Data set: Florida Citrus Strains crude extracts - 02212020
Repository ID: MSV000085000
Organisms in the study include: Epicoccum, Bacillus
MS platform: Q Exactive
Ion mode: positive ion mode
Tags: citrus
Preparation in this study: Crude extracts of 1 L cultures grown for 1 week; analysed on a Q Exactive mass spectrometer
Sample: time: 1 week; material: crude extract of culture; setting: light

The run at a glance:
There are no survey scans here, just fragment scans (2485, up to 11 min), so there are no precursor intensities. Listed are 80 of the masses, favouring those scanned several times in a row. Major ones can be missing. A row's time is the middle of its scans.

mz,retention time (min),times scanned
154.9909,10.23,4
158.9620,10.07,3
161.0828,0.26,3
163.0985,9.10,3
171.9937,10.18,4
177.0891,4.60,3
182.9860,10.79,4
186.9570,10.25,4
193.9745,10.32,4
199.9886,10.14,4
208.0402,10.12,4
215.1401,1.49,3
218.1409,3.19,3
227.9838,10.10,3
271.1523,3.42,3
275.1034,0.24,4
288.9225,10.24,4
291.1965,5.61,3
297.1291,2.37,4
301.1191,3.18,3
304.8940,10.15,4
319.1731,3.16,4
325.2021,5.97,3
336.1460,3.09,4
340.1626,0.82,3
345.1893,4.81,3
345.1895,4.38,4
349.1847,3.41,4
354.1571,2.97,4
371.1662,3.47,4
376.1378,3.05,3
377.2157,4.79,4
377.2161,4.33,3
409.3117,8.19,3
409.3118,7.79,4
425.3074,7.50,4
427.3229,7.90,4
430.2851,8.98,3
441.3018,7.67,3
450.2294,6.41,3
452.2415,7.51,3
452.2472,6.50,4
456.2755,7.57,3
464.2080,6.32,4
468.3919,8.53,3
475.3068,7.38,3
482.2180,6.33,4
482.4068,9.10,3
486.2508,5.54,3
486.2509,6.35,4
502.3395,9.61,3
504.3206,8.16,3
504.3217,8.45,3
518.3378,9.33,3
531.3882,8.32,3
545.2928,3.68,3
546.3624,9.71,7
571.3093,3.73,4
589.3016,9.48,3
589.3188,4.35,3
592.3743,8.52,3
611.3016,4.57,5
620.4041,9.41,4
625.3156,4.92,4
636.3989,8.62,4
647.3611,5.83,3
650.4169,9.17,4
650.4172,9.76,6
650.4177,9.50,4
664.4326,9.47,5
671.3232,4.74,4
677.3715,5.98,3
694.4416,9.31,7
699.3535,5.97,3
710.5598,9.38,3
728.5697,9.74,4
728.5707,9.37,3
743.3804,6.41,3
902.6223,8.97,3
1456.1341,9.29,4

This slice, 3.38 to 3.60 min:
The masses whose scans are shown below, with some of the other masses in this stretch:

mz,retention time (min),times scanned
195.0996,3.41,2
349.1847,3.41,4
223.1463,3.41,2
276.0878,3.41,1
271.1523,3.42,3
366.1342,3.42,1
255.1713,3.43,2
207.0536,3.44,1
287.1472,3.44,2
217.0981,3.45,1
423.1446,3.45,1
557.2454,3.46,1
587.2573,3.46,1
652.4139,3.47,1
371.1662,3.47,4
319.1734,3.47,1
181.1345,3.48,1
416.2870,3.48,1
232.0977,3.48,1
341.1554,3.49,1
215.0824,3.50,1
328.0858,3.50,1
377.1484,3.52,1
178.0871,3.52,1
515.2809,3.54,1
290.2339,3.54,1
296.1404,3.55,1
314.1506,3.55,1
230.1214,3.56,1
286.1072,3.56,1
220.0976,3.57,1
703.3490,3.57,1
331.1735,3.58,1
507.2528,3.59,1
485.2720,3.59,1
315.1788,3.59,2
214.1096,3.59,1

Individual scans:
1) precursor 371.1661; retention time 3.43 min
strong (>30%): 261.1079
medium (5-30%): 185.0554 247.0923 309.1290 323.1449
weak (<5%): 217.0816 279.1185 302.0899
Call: [M+Na]+ of C12H24N6O6; a weak lead is COCN(CO)c1nc(N(CO)CO)nc(N(COC)COC)n1 or something close to it. (p = 0.51). Likely class: Organonitrogen compounds. Another ion of the same compound would help confirm this.
Peak assignments:
279.1185 C9H16N6NaO3+ (loss of C3H8O3)
309.1290 C10H18N6NaO4+ (loss of C2H6O2)
323.1449 C11H20N6NaO4+ (loss of CH4O2)

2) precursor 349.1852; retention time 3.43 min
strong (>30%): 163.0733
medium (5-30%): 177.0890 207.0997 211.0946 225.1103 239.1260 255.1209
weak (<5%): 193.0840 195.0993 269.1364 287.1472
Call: Elutes with scan 1, and together they fit one molecule, C12H24N6O6, as [M+Na]+ there and [M+H]+ here. [M+H]+ of C12H24N6O6; a weak lead is COCN(CO)c1nc(N(CO)CO)nc(N(COC)COC)n1 or something close to it. (p = 0.52). Likely class: Organonitrogen compounds.
Peak assignments:
163.0733 C6H7N6+
177.0890 C7H9N6+
211.0946 C6H15N2O6+ (loss of C6H10N4)
225.1103 C7H17N2O6+ (loss of C5H8N4)
255.1209 C9H15N6O3+
269.1364 C10H17N6O3+

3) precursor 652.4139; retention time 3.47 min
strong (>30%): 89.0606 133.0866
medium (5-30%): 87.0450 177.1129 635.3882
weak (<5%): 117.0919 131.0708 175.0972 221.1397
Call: Formula C28H58O15, ion [M+NH4]+. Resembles HO-PEG14-OH (O(CCOCCOCCOCCOCCO)CCOCCOCCOCCOCCOCCOCCOCCOCCO) but not peak for peak; possibly an isomer.
Peak assignments:
87.0450 C4H7O2+
89.0606 C4H9O2+
117.0919 C6H13O2+
131.0708 C6H11O3+
133.0866 C6H13O3+
175.0972 C8H15O4+
177.1129 C8H17O4+
221.1397 C10H21O5+
635.3882 C28H59O15+ (loss of NH3)

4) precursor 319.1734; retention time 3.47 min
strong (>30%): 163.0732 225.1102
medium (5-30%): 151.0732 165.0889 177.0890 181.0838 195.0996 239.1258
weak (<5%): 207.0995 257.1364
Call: [M+H]+ of C11H22N6O5; a weak lead is COCN(CO)c1nc(NCO)nc(N(COC)COC)n1 or something close to it. (p = 0.52).
Chance of each structure for C11H22N6O5 [M+H]+:
COCN(CO)c1nc(NCO)nc(N(COC)COC)n1 30%
COCNc1nc(N(CO)COC)nc(N(CO)COC)n1 24%
something else 46%
Peak assignments:
181.0838 C5H13N2O5+ (loss of C6H10N4)
195.0996 C6H15N2O5+ (loss of C5H8N4)
225.1102 C8H13N6O2+
239.1258 C9H15N6O2+

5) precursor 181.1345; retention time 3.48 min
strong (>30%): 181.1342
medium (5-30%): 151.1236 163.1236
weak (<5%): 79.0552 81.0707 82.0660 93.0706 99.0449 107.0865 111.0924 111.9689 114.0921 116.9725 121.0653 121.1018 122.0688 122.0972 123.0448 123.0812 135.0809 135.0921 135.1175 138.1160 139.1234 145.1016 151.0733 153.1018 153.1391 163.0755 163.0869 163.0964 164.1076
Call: Composition C10H17N2O+; not identified further. (p = 0.93).
Peak assignments:
81.0707 C6H9+ (loss of C4H8N2O)
82.0660 C5H8N+ (loss of C5H9NO)
93.0706 C7H9+ (loss of C3H8N2O)
114.0921 C6H12NO+ (loss of C4H5N)
121.0653 C8H9O+ (loss of C2H8N2)
121.1018 C9H13+ (loss of CH4N2O)
122.0972 C8H12N+ (loss of C2H5NO)
123.0812 C8H11O+ (loss of C2H6N2)
135.0921 C8H11N2+ (loss of C2H6O)
139.1234 C8H15N2+ (loss of C2H2O)
151.1236 C9H15N2+ (loss of CH2O)
153.1391 C9H17N2+ (loss of CO)
163.1236 C10H15N2+ (loss of H2O)
181.1342 C10H17N2O+ (precursor)

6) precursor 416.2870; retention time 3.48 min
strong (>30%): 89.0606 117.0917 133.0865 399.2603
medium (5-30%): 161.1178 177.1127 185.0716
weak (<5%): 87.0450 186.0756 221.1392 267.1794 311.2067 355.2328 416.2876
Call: Likely 3,6,9,12,15,18,21,24-octaoxahexacosan-1-ol, CCOCCOCCOCCOCCOCCOCCOCCOCCO (C18H38O9, [M+NH4]+). (p = 0.72). Likely class: Organooxygen compounds.
Chance of each structure for C18H38O9 [M+NH4]+:
3,6,9,12,15,18,21,24-octaoxahexacosan-1-ol, CCOCCOCCOCCOCCOCCOCCOCCOCCO 72%
something else 28%
Peak assignments:
89.0606 C4H9O2+
117.0917 C6H13O2+ (piece *CCOCCOCC)
133.0865 C6H13O3+
161.1178 C8H17O3+ (piece *CCOCCOCCOCC)
177.1127 C8H17O4+
399.2603 C18H39O9+ (loss of NH3)
416.2876 C18H42NO9+ (precursor)

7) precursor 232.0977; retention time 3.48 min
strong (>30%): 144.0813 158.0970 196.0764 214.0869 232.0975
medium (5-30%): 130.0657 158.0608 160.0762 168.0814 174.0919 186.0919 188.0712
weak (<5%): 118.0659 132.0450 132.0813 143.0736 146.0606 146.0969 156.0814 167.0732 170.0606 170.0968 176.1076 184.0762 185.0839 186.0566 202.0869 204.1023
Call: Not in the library, but it fragments like Indolelactic acid (O=C(O)C(O)Cc1c[nH]c2ccccc12) offset by +26.0157 = +C2H2. So [M+H]+ of C13H13NO3. Treat the relationship as a lead only.
Peak assignments:
118.0659 C8H8N+ (loss of C5H6O3)
130.0657 C9H8N+ (loss of C4H6O3)
132.0813 C9H10N+ (loss of C4H4O3)
144.0813 C10H10N+ (loss of C3H4O3)
146.0606 C9H8NO+ (loss of C4H6O2)
156.0814 C11H10N+ (loss of C2H4O3)
158.0970 C11H12N+ (loss of C2H2O3)
160.0762 C10H10NO+ (loss of C3H4O2)
168.0814 C12H10N+ (loss of CH2O2 + H2O)
170.0606 C11H8NO+ (loss of C2H6O2)
170.0968 C12H12N+ (loss of CH2O3)
186.0919 C12H12NO+ (loss of CH2O2)
188.0712 C11H10NO2+ (loss of C2H4O)
196.0764 C13H10NO+ (loss of 2 H2O)
214.0869 C13H12NO2+ (loss of H2O)
232.0975 C13H14NO3+ (precursor)

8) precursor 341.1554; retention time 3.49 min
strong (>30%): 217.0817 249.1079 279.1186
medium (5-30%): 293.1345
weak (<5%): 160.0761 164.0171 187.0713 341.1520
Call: Appears at about the same time as scan 4, and together they fit one molecule, C11H22N6O5, as [M+H]+ there and [M+Na]+ here. That would make the ion C11H22N6NaO5+.
Chance of each structure for C11H22N6O5 [M+Na]+:
COCNc1nc(N(CO)COC)nc(N(CO)COC)n1 20%
COCN(CO)c1nc(NCO)nc(N(COC)COC)n1 17%
something else 63%
Peak assignments:
217.0817 C6H11N5O4+•
249.1079 C8H14N6NaO2+ (loss of C3H8O3)
279.1186 C9H16N6NaO3+ (loss of C2H6O2)
293.1345 C10H18N6NaO3+ (loss of CH4O2)

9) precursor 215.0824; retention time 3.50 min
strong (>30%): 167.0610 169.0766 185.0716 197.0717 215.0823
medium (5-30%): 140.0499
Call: C12H11N2O2+; most likely C12H10N2O2 as [M+H]+. No structure assigned. (p = 0.99).
Peak assignments:
140.0499 C10H6N+ (loss of C2H5NO2)
167.0610 C11H7N2+ (loss of CH4O2)
169.0766 C11H9N2+ (loss of CH2O2)
185.0716 C11H9N2O+ (loss of CH2O)
197.0717 C12H9N2O+ (loss of H2O)
215.0823 C12H11N2O2+ (precursor)

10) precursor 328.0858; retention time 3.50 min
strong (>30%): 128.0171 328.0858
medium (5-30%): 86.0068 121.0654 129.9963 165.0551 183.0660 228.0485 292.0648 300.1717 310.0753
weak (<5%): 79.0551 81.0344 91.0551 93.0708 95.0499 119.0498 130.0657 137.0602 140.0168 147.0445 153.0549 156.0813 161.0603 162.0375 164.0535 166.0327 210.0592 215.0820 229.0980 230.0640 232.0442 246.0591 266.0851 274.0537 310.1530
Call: C14H18NO6S+; most likely C14H17NO6S as [M+H]+. No structure assigned. (p = 0.85).
Peak assignments:
79.0551 C6H7+
81.0344 C5H5O+
86.0068 C3H4NS+
91.0551 C7H7+
93.0708 C7H9+
95.0499 C6H7O+
119.0498 C8H7O+
121.0654 C8H9O+
128.0171 C5H6NOS+
129.9963 C4H4NO2S+ (loss of C10H14O4)
130.0657 C9H8N+ (loss of C5H10O6S)
137.0602 C8H9O2+ (loss of C6H9NO4S)
140.0168 C6H6NOS+ (loss of C8H12O5)
147.0445 C9H7O2+ (loss of C5H11NO4S)
153.0549 C8H9O3+ (loss of C6H9NO3S)
156.0813 C11H10N+ (loss of C3H8O6S)
161.0603 C10H9O2+ (loss of C4H9NO4S)
162.0375 C9H8NS+ (loss of C5H10O6)
164.0535 C9H10NS+ (loss of C5H8O6)
165.0551 C9H9O3+ (loss of C5H9NO3S)
166.0327 C8H8NOS+ (loss of C6H10O5)
183.0660 C9H11O4+ (loss of C5H7NO2S)
210.0592 C10H12NO2S+ (loss of C4H6O4)
228.0485 C13H10NOS+
230.0640 C13H12NOS+
232.0442 C12H10NO2S+
246.0591 C13H12NO2S+
266.0851 C13H16NO3S+ (loss of CH2O3)
274.0537 C14H12NO3S+ (loss of 3 H2O)
292.0648 C14H14NO4S+ (loss of 2 H2O)
310.0753 C14H16NO5S+ (loss of H2O)
328.0858 C14H18NO6S+ (precursor)

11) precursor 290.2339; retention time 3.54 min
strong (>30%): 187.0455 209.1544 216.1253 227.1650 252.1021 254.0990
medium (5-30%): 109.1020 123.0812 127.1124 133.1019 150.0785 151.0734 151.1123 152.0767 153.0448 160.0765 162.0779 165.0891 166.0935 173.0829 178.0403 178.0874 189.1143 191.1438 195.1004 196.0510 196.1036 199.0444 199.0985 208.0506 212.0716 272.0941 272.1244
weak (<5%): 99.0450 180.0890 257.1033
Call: Best ion formula, uncertain: C15H32NO4+. Some main peaks are unassigned, so the spectrum may be mixed.

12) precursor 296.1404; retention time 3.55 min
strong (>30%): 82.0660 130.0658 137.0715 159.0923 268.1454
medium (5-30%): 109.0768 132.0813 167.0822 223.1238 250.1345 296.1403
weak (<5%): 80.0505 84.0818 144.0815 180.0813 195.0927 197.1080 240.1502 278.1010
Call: Composition C17H18N3O2+; not identified further. (p = 1.00).
Peak assignments:
82.0660 C5H8N+
109.0768 C6H9N2+ (loss of C11H9NO2)
130.0658 C9H8N+ (loss of C8H10N2O2)
132.0813 C9H10N+ (loss of C8H8N2O2)
137.0715 C7H9N2O+ (loss of C10H9NO)
159.0923 C10H11N2+ (loss of C7H7NO2)
167.0822 C8H11N2O2+ (loss of C9H7N)
180.0813 C13H10N+ (loss of C4H8N2O2)
197.1080 C13H13N2+ (loss of C4H5NO2)
223.1238 C15H15N2+ (loss of C2H3NO2)
250.1345 C16H16N3+ (loss of CH2O2)
268.1454 C16H18N3O+ (loss of CO)
296.1403 C17H18N3O2+ (precursor)

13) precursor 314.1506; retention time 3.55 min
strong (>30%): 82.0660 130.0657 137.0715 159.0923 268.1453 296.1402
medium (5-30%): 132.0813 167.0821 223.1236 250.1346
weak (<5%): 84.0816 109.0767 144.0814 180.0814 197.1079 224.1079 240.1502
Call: C17H20N3O3+; most likely C17H19N3O3 as [M+H]+. No structure assigned. (p = 0.90).
Peak assignments:
82.0660 C5H8N+
109.0767 C6H9N2+
130.0657 C9H8N+ (loss of C8H12N2O3)
132.0813 C9H10N+ (loss of C8H10N2O3)
137.0715 C7H9N2O+ (loss of C10H11NO2)
159.0923 C10H11N2+ (loss of C7H9NO3)
167.0821 C8H11N2O2+ (loss of C9H9NO)
223.1236 C15H15N2+ (loss of C2H5NO3)
250.1346 C16H16N3+ (loss of CH2O2 + H2O)
268.1453 C16H18N3O+ (loss of CH2O2)
296.1402 C17H18N3O2+ (loss of H2O)

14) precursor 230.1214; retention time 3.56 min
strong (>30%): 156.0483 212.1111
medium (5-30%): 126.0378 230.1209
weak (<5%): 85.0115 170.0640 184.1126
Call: Composition C11H20NO2S+; not identified further. (p = 0.99).
Peak assignments:
126.0378 C6H8NS+ (loss of C5H12O2)
156.0483 C7H10NOS+ (loss of C4H10O)
212.1111 C11H18NOS+ (loss of H2O)
230.1209 C11H20NO2S+ (precursor)

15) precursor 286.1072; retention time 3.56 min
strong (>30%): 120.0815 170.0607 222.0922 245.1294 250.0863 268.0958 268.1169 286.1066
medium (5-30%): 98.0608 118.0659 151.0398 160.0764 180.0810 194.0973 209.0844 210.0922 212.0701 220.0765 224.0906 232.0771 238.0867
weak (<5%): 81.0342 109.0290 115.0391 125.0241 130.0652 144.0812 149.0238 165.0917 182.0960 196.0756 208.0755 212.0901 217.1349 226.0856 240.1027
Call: Losses from the precursor: 2 H2O to 250.0863, CH2O2 + H2O to 222.0922. By mass alone: 120.0815 C8H10N+, 118.0659 C8H8N+, 98.0608 C5H8NO+. Commonly read as 120.0815 (phenylalanine immonium), though other structures fit.

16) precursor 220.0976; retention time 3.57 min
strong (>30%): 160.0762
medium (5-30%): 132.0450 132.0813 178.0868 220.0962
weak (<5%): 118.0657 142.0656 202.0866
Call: Composition C12H14NO3+; not identified further. (p = 1.00).
Peak assignments:
118.0657 C8H8N+ (loss of C4H6O3)
132.0450 C8H6NO+ (loss of C4H8O2)
132.0813 C9H10N+ (loss of C3H4O3)
160.0762 C10H10NO+ (loss of C2H4O2)
178.0868 C10H12NO2+ (loss of C2H2O)
202.0866 C12H12NO2+ (loss of H2O)
220.0962 C12H14NO3+ (precursor)

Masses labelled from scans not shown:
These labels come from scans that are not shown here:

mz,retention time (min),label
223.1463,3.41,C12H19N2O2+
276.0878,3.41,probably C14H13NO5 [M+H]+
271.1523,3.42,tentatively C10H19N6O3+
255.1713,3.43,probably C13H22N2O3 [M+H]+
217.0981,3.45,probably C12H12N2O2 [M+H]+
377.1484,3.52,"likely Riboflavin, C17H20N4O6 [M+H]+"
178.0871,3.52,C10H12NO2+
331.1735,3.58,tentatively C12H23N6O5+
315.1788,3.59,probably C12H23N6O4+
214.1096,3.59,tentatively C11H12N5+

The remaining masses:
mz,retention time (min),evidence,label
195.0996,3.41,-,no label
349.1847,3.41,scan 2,"tentatively COCN(CO)c1nc(N(CO)CO)nc(N(COC)COC)n1 or an isomer, C12H24N6O6 [M+H]+, usually a lab contaminant"
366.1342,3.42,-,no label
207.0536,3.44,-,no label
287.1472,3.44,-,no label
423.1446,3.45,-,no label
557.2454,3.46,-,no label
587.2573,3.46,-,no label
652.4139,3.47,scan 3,"tentatively HO-PEG14-OH or an isomer, C28H58O15 [M+NH4]+, usually a lab contaminant"
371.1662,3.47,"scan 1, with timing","probably [M+Na]+ of the molecule that gives 349.1847 (tentatively COCN(CO)c1nc(N(CO)CO)nc(N(COC)COC)n1 or an isomer), usually a lab contaminant"
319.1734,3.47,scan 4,"tentatively COCN(CO)c1nc(NCO)nc(N(COC)COC)n1 or an isomer, C11H22N6O5 [M+H]+, usually a lab contaminant"
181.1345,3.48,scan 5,C10H17N2O+
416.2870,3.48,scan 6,"likely 3,6,9,12,15,18,21,24-octaoxahexacosan-1-ol, C18H38O9 [M+NH4]+, usually a lab contaminant"
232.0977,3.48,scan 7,probably C13H13NO3 [M+H]+
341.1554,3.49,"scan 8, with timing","probably [M+Na]+ of the molecule that gives 319.1734 (tentatively COCN(CO)c1nc(NCO)nc(N(COC)COC)n1 or an isomer), usually a lab contaminant"
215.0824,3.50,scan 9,probably C12H10N2O2 [M+H]+
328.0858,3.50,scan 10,probably C14H17NO6S [M+H]+
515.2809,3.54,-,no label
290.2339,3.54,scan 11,tentatively C15H32NO4+ (the spectrum may be mixed)
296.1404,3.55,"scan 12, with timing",probably [M+H-H2O]+ of the molecule that gives 314.1506 (C17H19N3O3)
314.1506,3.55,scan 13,probably C17H19N3O3 [M+H]+
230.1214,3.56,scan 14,C11H20NO2S+
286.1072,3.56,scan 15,no label
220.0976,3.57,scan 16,C12H14NO3+
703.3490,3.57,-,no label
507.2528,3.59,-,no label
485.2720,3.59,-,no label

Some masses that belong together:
- At 3.41 min, 2 masses probably come from one molecule, tentatively COCN(CO)c1nc(N(CO)CO)nc(N(COC)COC)n1 or an isomer (C12H24N6O6), usually a lab contaminant: 349.1847 [M+H]+ and 371.1662 [M+Na]+.
- At 3.47 min, 2 masses probably come from one molecule, tentatively COCN(CO)c1nc(NCO)nc(N(COC)COC)n1 or an isomer (C11H22N6O5), usually a lab contaminant: 319.1734 [M+H]+ and 341.1554 [M+Na]+.
- At 3.55 min, 2 masses probably come from one molecule, C17H19N3O3: 314.1506 [M+H]+ and 296.1404 [M+H-H2O]+.